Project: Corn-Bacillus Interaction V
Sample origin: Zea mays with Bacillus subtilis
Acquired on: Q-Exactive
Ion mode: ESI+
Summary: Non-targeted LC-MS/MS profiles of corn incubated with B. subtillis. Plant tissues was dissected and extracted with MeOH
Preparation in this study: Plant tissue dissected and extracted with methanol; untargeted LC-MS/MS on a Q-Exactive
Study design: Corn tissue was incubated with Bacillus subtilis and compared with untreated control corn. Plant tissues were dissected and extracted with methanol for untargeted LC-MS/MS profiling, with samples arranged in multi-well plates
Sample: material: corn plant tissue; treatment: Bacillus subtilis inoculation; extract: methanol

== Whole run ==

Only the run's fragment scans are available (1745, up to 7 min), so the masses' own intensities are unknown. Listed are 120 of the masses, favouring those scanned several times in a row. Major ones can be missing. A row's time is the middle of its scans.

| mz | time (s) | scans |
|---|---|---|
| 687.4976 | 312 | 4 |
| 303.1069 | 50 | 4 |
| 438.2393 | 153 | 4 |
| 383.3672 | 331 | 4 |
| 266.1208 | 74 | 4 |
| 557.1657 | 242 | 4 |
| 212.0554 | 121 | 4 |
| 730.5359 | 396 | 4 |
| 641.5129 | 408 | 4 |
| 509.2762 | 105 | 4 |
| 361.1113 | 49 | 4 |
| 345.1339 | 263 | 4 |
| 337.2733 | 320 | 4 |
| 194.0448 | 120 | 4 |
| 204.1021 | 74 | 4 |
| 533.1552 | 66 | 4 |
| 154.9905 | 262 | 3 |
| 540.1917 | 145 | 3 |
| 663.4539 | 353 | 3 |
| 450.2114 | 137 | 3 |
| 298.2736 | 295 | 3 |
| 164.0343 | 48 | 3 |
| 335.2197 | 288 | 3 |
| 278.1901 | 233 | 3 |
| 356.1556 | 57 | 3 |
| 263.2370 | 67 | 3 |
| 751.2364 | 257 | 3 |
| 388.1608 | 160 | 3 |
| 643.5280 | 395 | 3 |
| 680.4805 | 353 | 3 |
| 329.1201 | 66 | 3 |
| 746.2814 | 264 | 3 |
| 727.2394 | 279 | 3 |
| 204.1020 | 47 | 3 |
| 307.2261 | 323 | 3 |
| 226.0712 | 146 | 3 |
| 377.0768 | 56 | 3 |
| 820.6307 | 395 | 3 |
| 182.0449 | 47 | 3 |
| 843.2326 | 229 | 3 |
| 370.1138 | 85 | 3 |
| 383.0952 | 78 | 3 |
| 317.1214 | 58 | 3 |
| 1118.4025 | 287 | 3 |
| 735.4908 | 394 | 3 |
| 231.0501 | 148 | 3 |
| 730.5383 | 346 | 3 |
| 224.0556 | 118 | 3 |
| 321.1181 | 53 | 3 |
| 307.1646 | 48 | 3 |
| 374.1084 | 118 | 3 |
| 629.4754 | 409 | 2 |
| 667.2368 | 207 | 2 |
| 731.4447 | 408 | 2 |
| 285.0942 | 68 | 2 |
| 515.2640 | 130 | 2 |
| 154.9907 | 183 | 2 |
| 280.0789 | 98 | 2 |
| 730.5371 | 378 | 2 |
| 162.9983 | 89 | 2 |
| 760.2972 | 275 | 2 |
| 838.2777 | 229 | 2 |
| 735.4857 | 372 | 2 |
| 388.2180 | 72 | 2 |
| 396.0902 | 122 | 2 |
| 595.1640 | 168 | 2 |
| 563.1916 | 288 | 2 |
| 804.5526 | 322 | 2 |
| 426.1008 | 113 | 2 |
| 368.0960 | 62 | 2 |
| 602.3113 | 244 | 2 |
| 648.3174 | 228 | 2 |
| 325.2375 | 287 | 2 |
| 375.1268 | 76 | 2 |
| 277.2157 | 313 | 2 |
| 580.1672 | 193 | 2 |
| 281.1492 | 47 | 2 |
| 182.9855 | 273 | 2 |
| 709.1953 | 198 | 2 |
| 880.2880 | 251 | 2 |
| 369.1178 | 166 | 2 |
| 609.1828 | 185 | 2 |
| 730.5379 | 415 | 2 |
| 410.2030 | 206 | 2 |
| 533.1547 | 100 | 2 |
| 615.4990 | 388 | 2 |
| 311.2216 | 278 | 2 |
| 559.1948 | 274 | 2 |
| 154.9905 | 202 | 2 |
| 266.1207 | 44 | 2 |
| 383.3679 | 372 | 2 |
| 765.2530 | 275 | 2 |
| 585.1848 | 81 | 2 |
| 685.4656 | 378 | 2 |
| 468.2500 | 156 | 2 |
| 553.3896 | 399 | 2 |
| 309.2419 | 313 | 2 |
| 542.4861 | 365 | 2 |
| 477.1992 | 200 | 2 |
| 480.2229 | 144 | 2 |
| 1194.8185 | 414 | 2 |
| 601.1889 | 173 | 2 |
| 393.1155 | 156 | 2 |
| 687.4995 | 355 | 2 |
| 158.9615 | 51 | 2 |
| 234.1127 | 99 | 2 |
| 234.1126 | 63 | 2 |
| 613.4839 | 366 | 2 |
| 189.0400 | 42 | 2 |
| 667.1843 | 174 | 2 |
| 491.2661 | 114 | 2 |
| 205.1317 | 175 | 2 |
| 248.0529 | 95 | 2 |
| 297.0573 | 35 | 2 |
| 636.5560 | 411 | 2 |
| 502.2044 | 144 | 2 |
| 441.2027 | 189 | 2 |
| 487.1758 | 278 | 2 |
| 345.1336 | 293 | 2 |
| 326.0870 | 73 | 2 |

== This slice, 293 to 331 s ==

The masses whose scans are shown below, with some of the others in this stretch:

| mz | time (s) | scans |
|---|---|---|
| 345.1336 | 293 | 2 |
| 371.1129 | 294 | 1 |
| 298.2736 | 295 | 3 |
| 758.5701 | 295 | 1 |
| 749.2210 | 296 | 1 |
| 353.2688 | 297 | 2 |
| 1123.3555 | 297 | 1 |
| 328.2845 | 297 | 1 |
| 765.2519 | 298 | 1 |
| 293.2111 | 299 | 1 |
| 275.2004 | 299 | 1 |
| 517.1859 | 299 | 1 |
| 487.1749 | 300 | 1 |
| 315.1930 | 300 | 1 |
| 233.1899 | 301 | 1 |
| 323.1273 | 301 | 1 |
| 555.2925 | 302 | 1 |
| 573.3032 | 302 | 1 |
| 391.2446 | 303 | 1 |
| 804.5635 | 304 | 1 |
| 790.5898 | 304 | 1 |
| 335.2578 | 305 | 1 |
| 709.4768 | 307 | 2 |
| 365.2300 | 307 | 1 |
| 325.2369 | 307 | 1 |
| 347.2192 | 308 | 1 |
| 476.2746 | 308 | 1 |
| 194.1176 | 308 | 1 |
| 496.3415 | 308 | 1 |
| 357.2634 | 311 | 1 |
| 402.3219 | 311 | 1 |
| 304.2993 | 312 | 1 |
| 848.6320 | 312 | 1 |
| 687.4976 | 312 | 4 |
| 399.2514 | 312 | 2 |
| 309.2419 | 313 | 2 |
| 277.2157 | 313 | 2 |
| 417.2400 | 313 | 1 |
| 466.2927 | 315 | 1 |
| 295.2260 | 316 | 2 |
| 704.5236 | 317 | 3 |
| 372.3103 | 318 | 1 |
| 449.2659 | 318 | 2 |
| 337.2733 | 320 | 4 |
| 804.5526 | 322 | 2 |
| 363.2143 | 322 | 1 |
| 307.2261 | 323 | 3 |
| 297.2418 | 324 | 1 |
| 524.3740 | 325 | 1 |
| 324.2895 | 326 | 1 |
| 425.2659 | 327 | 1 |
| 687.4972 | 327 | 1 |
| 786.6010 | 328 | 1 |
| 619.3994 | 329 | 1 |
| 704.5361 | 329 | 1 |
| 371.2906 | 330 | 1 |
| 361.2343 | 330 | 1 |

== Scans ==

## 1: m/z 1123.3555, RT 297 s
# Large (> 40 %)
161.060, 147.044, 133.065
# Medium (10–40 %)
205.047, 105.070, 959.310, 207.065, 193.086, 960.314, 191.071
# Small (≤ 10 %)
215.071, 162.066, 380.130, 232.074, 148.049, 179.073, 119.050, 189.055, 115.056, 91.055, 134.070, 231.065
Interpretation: Ion formula probably C60H60NaO20+.
Assigned peaks: m/z 231.065 C13H11O4+; m/z 215.071 C13H11O3+; m/z 207.065 C11H11O4+; m/z 205.047 C9H10NaO4+; m/z 193.086 C11H13O3+; m/z 191.071 C11H11O3+; m/z 189.055 C11H9O3+; m/z 161.060 C10H9O2+; m/z 147.044 C9H7O2+; m/z 133.065 C9H9O+; m/z 105.070 C8H9+; m/z 91.055 C7H7+

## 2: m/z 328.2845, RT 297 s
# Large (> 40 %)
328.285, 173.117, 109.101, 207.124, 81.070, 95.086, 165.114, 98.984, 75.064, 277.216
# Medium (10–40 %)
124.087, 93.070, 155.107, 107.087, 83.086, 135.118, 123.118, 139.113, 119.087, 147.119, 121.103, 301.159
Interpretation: Composition C19H38NO3+; not identified further. This scan alone may not settle the call.

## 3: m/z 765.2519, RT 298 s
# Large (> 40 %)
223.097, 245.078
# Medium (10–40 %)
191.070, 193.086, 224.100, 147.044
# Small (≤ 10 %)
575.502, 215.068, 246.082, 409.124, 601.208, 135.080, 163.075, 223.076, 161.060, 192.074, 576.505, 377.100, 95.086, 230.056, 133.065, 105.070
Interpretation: Ion formula probably C41H42NaO13+.
Assigned peaks: m/z 601.208 C34H33O10+; m/z 377.100 C20H18NaO6+; m/z 245.078 C12H14NaO4+; m/z 223.097 C12H15O4+; m/z 223.076 C15H11O2+; m/z 215.068 C11H12NaO3+; m/z 193.086 C11H13O3+; m/z 191.070 C11H11O3+; m/z 163.075 C10H11O2+; m/z 161.060 C10H9O2+; m/z 147.044 C9H7O2+; m/z 135.080 C9H11O+; m/z 133.065 C9H9O+; m/z 105.070 C8H9+; m/z 95.086 C7H11+

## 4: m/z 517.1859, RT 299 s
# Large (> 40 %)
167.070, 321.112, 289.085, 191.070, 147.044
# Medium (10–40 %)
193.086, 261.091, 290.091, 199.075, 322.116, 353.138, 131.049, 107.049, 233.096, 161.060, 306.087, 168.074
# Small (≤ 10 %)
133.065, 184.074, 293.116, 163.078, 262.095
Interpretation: Likely formula C30H28O8 ([M+H]+, ion C30H29O8+).
Assigned peaks: m/z 353.138 C21H21O5+; m/z 321.112 C20H17O4+; m/z 306.087 C19H14O4+•; m/z 293.116 C19H17O3+; m/z 289.085 C19H13O3+; m/z 261.091 C18H13O2+; m/z 233.096 C17H13O+; m/z 199.075 C13H11O2+; m/z 193.086 C11H13O3+; m/z 191.070 C11H11O3+; m/z 167.070 C9H11O3+; m/z 161.060 C10H9O2+; m/z 147.044 C9H7O2+; m/z 133.065 C9H9O+; m/z 131.049 C9H7O+; m/z 107.049 C7H7O+

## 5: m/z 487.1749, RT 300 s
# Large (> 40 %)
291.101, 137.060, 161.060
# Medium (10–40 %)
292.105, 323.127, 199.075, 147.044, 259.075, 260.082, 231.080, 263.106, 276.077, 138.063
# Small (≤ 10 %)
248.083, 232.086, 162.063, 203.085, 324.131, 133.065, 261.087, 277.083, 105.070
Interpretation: Likely formula C29H26O7 ([M+H]+, ion C29H27O7+).
Assigned peaks: m/z 323.127 C20H19O4+; m/z 291.101 C19H15O3+; m/z 276.077 C18H12O3+•; m/z 263.106 C18H15O2+; m/z 260.082 C18H12O2+•; m/z 259.075 C18H11O2+; m/z 231.080 C17H11O+; m/z 203.085 C16H11+; m/z 199.075 C13H11O2+; m/z 161.060 C10H9O2+; m/z 147.044 C9H7O2+; m/z 137.060 C8H9O2+; m/z 133.065 C9H9O+; m/z 105.070 C8H9+

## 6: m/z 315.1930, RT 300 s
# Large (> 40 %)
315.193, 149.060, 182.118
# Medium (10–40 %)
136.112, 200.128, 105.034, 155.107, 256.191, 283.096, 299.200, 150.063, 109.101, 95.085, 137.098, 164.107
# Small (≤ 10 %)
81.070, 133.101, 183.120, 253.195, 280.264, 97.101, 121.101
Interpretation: Ion formula probably C18H28NaO3+.

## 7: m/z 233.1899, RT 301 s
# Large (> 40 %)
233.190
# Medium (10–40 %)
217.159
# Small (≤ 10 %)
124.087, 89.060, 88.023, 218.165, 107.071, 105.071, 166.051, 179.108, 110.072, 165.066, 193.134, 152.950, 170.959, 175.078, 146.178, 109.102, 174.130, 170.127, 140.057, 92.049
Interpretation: Composition C16H25O+; not identified further. This scan alone may not settle the call.

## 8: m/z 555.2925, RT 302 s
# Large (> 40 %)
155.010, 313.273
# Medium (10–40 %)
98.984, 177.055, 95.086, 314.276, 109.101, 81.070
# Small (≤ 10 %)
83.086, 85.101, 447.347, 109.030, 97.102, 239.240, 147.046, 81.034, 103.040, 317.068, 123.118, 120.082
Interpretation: A weak lead: LPI 16:0, C25H49O12P, [M+H-H2O]+.
Assigned peaks: m/z 313.273 C19H37O3+; m/z 177.055 C10H9O3+; m/z 155.010 C3H8O5P+; m/z 109.101 C8H13+; m/z 103.040 C4H7O3+; m/z 98.984 H4O4P+; m/z 97.102 C7H13+; m/z 95.086 C7H11+; m/z 85.101 C6H13+; m/z 83.086 C6H11+; m/z 81.070 C6H9+; m/z 81.034 C5H5O+

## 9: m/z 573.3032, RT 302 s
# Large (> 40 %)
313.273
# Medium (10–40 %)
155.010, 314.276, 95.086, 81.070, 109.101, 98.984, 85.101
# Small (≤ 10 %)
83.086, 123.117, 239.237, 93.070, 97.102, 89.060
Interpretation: Comes out with scan 8, and together they fit one molecule, C25H49O12P, as [M+H-H2O]+ there and [M+H]+ here. Likely the lipid LPI 16:0 (C25H49O12P, [M+H]+).
Assigned peaks: m/z 313.273 C19H37O3+; m/z 239.237 C16H31O+; m/z 155.010 C3H8O5P+; m/z 123.117 C9H15+; m/z 109.101 C8H13+; m/z 98.984 H4O4P+; m/z 97.102 C7H13+; m/z 95.086 C7H11+; m/z 93.070 C7H9+; m/z 89.060 C4H9O2+; m/z 85.101 C6H13+; m/z 83.086 C6H11+; m/z 81.070 C6H9+

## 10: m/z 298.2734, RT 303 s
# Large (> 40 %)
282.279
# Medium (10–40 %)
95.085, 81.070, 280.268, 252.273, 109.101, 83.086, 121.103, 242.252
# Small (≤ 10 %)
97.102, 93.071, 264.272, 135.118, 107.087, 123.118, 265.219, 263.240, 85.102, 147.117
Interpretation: Composition C18H36NO2+; not identified further. This scan alone may not settle the call.

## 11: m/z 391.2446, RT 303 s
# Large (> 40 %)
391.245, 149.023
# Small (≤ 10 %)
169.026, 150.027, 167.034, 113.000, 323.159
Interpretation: Ion formula probably C21H36NaO5+.
Assigned peaks: m/z 391.245 precursor; m/z 167.034 C8H7O4+; m/z 149.023 C8H5O3+

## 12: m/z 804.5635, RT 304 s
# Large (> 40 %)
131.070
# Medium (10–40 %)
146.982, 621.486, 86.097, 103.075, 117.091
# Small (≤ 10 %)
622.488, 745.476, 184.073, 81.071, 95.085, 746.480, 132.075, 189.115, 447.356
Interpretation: Small ions: 131.070 C6H11O3+, 117.091 C6H13O2+, 103.075 C5H11O2+, 95.085 C7H11+, 86.097 C5H12N+.

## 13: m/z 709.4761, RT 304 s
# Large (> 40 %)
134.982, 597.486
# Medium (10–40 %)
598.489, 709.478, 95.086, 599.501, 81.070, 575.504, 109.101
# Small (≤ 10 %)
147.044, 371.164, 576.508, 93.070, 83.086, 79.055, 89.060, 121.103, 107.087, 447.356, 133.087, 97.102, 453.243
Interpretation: Likely formula C38H71O8P ([M+Na]+, ion C38H71NaO8P+). Class: Glycerophospholipids.
Structure candidates for C38H71O8P [M+Na]+, most likely first: 21% CCCCCC=CCC=CCCCCCCCC(=O)OC(COC(=O)CCCCCCCCCCCCCCC)COP(=O)(O)OC; 4% CCCC=CCC=CCCCCCCCC(=O)OC(COC(=O)CCCCCCCCCCCCCCCCC)COP(=O)(O)OC; 3% CCCCCC=CCC=CCCCCCCCCCC(=O)OC(COC(=O)CCCCCCCCCCCCC)COP(=O)(O)OC; 3% CCCCCCC=CCC=CCCCCCCCC(=O)OC(COC(=O)CCCCCCCCCCCCCC)COP(=O)(O)OC; 69% not listed
Assigned peaks: m/z 709.478 precursor; m/z 599.501 C37H68NaO4+; m/z 575.504 C37H67O4+; m/z 147.044 C9H7O2+; m/z 134.982 CH5NaO4P+; m/z 109.101 C8H13+; m/z 97.102 C7H13+; m/z 95.086 C7H11+; m/z 93.070 C7H9+; m/z 83.086 C6H11+; m/z 81.070 C6H9+; m/z 79.055 C6H7+

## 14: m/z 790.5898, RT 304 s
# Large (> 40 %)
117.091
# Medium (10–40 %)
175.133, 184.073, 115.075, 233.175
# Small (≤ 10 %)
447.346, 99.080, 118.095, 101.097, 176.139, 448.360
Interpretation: Small ions: 117.091 C6H13O2+, 115.075 C6H11O2+.

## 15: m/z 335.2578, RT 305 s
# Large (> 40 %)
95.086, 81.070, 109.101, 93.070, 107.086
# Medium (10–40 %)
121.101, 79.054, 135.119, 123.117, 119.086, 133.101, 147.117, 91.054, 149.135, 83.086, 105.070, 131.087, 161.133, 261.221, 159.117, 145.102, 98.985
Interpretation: Tentative formulas, best first: C21H35O3+, score 0.73. If C21H35O3+: fragments: 261.221 C18H29O+, 161.133 C12H17+, 159.117 C12H15+, 147.117 C11H15+, 145.102 C11H13+, 133.101 C10H13+, 123.117 C9H15+, 121.101 C9H13+, 119.086 C9H11+, 109.101 C8H13+, 107.086 C8H11+, 105.070 C8H9+, 95.086 C7H11+, 93.070 C7H9+, 91.054 C7H7+, 83.086 C6H11+, 81.070 C6H9+, 79.054 C6H7+. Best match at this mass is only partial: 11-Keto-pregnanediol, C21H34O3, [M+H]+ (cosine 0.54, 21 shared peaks).

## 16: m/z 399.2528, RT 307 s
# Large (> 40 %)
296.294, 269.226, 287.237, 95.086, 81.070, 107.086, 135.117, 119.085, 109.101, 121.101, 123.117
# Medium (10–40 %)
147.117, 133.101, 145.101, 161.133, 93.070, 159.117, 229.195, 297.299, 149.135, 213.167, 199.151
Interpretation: Ion formula probably C18H40O7P+. This scan alone may not settle the call.

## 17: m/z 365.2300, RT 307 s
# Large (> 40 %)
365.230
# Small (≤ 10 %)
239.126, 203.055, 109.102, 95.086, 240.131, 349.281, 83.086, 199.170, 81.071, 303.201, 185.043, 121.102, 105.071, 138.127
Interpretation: Ion formula probably C19H34NaO5+. This scan alone may not settle the call.
Structure candidates for C19H34O5 [M+Na]+, most likely first: 13% methyl 8-[5-[(Z)-oct-2-enyl]-1,2,4-trioxolan-3-yl]octanoate, CCCCCC=CCC1OOC(CCCCCCCC(=O)OC)O1; 87% not listed
Assigned peaks: m/z 365.230 precursor; m/z 239.126 C11H20NaO4+; m/z 199.170 C12H23O2+; m/z 121.102 C9H13+; m/z 109.102 C8H13+; m/z 95.086 C7H11+; m/z 83.086 C6H11+; m/z 81.071 C6H9+

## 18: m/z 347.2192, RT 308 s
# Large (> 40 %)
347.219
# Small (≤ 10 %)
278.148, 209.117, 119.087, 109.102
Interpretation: Ion formula probably C19H32NaO4+.
Assigned peaks: m/z 347.219 precursor; m/z 209.117 C12H17O3+; m/z 119.087 C9H11+; m/z 109.102 C8H13+

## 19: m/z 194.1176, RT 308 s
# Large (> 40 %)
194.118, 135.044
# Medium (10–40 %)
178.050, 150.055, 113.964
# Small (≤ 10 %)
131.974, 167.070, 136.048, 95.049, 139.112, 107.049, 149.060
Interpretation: Likely formula C11H15NO2 ([M+H]+, ion C11H16NO2+).
Assigned peaks: m/z 194.118 precursor; m/z 150.055 C8H8NO2+ loss of C3H8; m/z 149.060 C9H9O2+ loss of C2H7N; m/z 139.112 C9H15O+ loss of C2HNO; m/z 135.044 C8H7O2+ loss of C3H9N; m/z 107.049 C7H7O+ loss of C4H9NO; m/z 95.049 C6H7O+ loss of C5H9NO

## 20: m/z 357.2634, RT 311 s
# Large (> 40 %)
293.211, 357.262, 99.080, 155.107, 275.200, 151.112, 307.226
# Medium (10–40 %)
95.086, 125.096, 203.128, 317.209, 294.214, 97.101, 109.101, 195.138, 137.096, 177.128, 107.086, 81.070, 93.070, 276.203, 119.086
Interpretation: Tentative formulas, best first: C20H37O5+, score 0.61. If right, neutral C20H36O5, [M+H]+. If C20H37O5+: fragments: 307.226 C19H31O3+, 293.211 C18H29O3+, 275.200 C18H27O2+, 203.128 C10H19O4+, 195.138 C12H19O2+, 177.128 C12H17O+, 155.107 C9H15O2+, 151.112 C10H15O+, 137.096 C9H13O+, 125.096 C8H13O+, 119.086 C9H11+, 109.101 C8H13+, 107.086 C8H11+, 99.080 C6H11O+, 97.101 C7H13+, 95.086 C7H11+, 93.070 C7H9+, 81.070 C6H9+.

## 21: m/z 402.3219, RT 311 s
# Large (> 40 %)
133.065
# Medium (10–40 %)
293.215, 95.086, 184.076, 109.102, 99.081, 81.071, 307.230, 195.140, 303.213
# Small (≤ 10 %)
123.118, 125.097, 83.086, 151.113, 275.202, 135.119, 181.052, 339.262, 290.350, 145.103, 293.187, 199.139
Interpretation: Ion formula probably C22H44NO5+.
Assigned peaks: m/z 133.065 C9H9O+; m/z 125.097 C8H13O+; m/z 109.102 C8H13+; m/z 99.081 C6H11O+; m/z 95.086 C7H11+; m/z 83.086 C6H11+; m/z 81.071 C6H9+

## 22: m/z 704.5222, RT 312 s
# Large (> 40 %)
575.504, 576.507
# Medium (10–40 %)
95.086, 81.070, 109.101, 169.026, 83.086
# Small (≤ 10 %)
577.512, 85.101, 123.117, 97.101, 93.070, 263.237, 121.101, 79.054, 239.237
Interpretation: Tentatively CCCCCC=CCC=CCCCCCCCC(=O)OC(COC(=O)CCCCCCCCCCCCCCC)COP(=O)(O)OC or a related isomer (C38H71O8P, [M+NH4]+). Class: Glycerophospholipids.
Assigned peaks: m/z 575.504 C37H67O4+; m/z 263.237 C18H31O+; m/z 239.237 C16H31O+; m/z 169.026 C4H10O5P+; m/z 123.117 C9H15+; m/z 121.101 C9H13+; m/z 109.101 C8H13+; m/z 97.101 C7H13+; m/z 95.086 C7H11+; m/z 93.070 C7H9+; m/z 85.101 C6H13+; m/z 83.086 C6H11+; m/z 81.070 C6H9+; m/z 79.054 C6H7+

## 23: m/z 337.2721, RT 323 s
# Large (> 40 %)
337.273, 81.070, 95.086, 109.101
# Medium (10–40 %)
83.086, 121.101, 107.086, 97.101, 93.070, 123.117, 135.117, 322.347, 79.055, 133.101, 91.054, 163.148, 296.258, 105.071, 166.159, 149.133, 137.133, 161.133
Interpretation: A weak lead: MG 18:2, C21H38O4, [M+H-H2O]+.
Assigned peaks: m/z 337.273 precursor; m/z 163.148 C12H19+; m/z 161.133 C12H17+; m/z 149.133 C11H17+; m/z 137.133 C10H17+; m/z 135.117 C10H15+; m/z 133.101 C10H13+; m/z 123.117 C9H15+; m/z 121.101 C9H13+; m/z 109.101 C8H13+; m/z 107.086 C8H11+; m/z 97.101 C7H13+; m/z 95.086 C7H11+; m/z 93.070 C7H9+; m/z 91.054 C7H7+; m/z 83.086 C6H11+; m/z 81.070 C6H9+; m/z 79.055 C6H7+

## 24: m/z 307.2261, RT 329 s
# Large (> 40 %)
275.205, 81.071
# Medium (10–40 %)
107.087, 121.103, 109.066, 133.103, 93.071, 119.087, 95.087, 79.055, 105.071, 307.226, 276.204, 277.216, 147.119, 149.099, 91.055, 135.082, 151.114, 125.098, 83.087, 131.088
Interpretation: Composition C19H31O3+; not identified further. This scan alone may not settle the call. Some main peaks are unassigned, so the spectrum may be mixed.

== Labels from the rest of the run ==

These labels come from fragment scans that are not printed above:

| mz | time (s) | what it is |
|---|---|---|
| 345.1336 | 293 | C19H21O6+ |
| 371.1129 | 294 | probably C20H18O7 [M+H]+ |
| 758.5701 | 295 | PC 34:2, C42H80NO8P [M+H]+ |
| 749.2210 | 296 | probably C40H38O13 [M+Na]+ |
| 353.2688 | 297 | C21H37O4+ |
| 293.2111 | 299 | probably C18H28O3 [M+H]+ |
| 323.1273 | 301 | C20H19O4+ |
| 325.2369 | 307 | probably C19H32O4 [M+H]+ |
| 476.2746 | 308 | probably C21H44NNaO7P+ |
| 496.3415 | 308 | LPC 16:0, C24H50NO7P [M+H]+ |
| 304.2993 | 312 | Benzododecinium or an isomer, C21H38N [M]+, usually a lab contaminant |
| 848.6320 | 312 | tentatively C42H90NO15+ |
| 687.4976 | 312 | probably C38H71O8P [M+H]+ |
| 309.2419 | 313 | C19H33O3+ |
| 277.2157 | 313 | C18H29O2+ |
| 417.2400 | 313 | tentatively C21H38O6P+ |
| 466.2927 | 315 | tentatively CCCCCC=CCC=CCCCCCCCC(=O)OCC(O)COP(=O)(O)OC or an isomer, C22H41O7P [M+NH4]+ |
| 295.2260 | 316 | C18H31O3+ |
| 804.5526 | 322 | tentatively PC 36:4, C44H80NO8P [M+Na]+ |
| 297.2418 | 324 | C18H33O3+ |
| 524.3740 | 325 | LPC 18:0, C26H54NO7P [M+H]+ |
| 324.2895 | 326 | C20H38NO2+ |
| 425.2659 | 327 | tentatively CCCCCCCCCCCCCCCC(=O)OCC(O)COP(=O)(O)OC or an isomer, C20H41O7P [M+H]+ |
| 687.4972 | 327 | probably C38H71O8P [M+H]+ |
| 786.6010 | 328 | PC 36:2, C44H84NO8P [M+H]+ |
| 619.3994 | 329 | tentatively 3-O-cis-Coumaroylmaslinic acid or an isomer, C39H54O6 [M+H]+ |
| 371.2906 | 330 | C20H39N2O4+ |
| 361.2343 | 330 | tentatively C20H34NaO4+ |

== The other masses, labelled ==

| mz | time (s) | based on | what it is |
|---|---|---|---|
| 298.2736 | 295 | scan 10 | probably C18H36NO2+ |
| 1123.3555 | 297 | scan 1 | tentatively C60H60NaO20+ |
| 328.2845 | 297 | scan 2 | probably C19H38NO3+ |
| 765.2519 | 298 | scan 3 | tentatively C41H42NaO13+ |
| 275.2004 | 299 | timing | probably [M+H-H2O]+ of the molecule that gives 293.2111 (C18H28O3) |
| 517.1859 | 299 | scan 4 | probably C30H28O8 [M+H]+ |
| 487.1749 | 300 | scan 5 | probably C29H26O7 [M+H]+ |
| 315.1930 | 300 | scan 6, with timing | probably [M+Na]+ of the molecule that gives 293.2111 (C18H28O3) |
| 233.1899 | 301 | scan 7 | probably C16H25O+ |
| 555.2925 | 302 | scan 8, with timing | probably [M+H-H2O]+ of the molecule that gives 573.3032 (likely LPI 16:0) |
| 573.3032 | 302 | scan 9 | likely LPI 16:0, C25H49O12P [M+H]+ |
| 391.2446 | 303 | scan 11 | tentatively C21H36NaO5+ |
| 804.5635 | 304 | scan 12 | no label |
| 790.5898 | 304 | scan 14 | no label |
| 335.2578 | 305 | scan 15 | no label |
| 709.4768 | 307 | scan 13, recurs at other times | probably C38H71O8P [M+Na]+ (perhaps background, or a peak's tail) |
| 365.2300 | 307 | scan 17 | tentatively C19H34NaO5+ |
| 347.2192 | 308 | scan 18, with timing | probably [M+Na]+ of the molecule that gives 325.2369 (C19H32O4) |
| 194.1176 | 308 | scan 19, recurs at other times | probably C11H15NO2 [M+H]+ (perhaps background, or a peak's tail) |
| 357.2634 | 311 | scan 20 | no label |
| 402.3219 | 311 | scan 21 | tentatively C22H44NO5+ |
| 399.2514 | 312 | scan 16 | tentatively C18H40O7P+ |
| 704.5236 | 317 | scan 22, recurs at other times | tentatively CCCCCC=CCC=CCCCCCCCC(=O)OC(COC(=O)CCCCCCCCCCCCCCC)COP(=O)(O)OC or an isomer, C38H71O8P [M+NH4]+ (perhaps background, or a peak's tail) |
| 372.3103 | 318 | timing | probably [M+NH4]+ of the molecule that gives 337.2733 (tentatively MG 18:2) |
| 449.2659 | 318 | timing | probably [M+H]+ of the molecule that gives 466.2927 (tentatively CCCCCC=CCC=CCCCCCCCC(=O)OCC(O)COP(=O)(O)OC or an isomer) |
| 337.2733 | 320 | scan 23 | tentatively MG 18:2, C21H38O4 [M+H-H2O]+ |
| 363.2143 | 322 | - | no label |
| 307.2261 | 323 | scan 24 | probably C19H31O3+ (the spectrum may be mixed) |
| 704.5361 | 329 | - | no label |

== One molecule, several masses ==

- At 299 s, 3 masses probably come from one molecule, C18H28O3: 293.2111 [M+H]+, 315.1930 [M+Na]+ and 275.2004 [M+H-H2O]+.
- At 302 s, 2 masses probably come from one molecule, likely LPI 16:0 (C25H49O12P): 573.3032 [M+H]+ and 555.2925 [M+H-H2O]+.
- At 307 s, 2 masses probably come from one molecule, C19H32O4: 325.2369 [M+H]+ and 347.2192 [M+Na]+.
- At 315 s, 2 masses probably come from one molecule, tentatively CCCCCC=CCC=CCCCCCCCC(=O)OCC(O)COP(=O)(O)OC or an isomer (C22H41O7P): 466.2927 [M+NH4]+ and 449.2659 [M+H]+.
- At 320 s, 2 masses probably come from one molecule, tentatively MG 18:2 (C21H38O4): 337.2733 [M+H-H2O]+ and 372.3103 [M+NH4]+.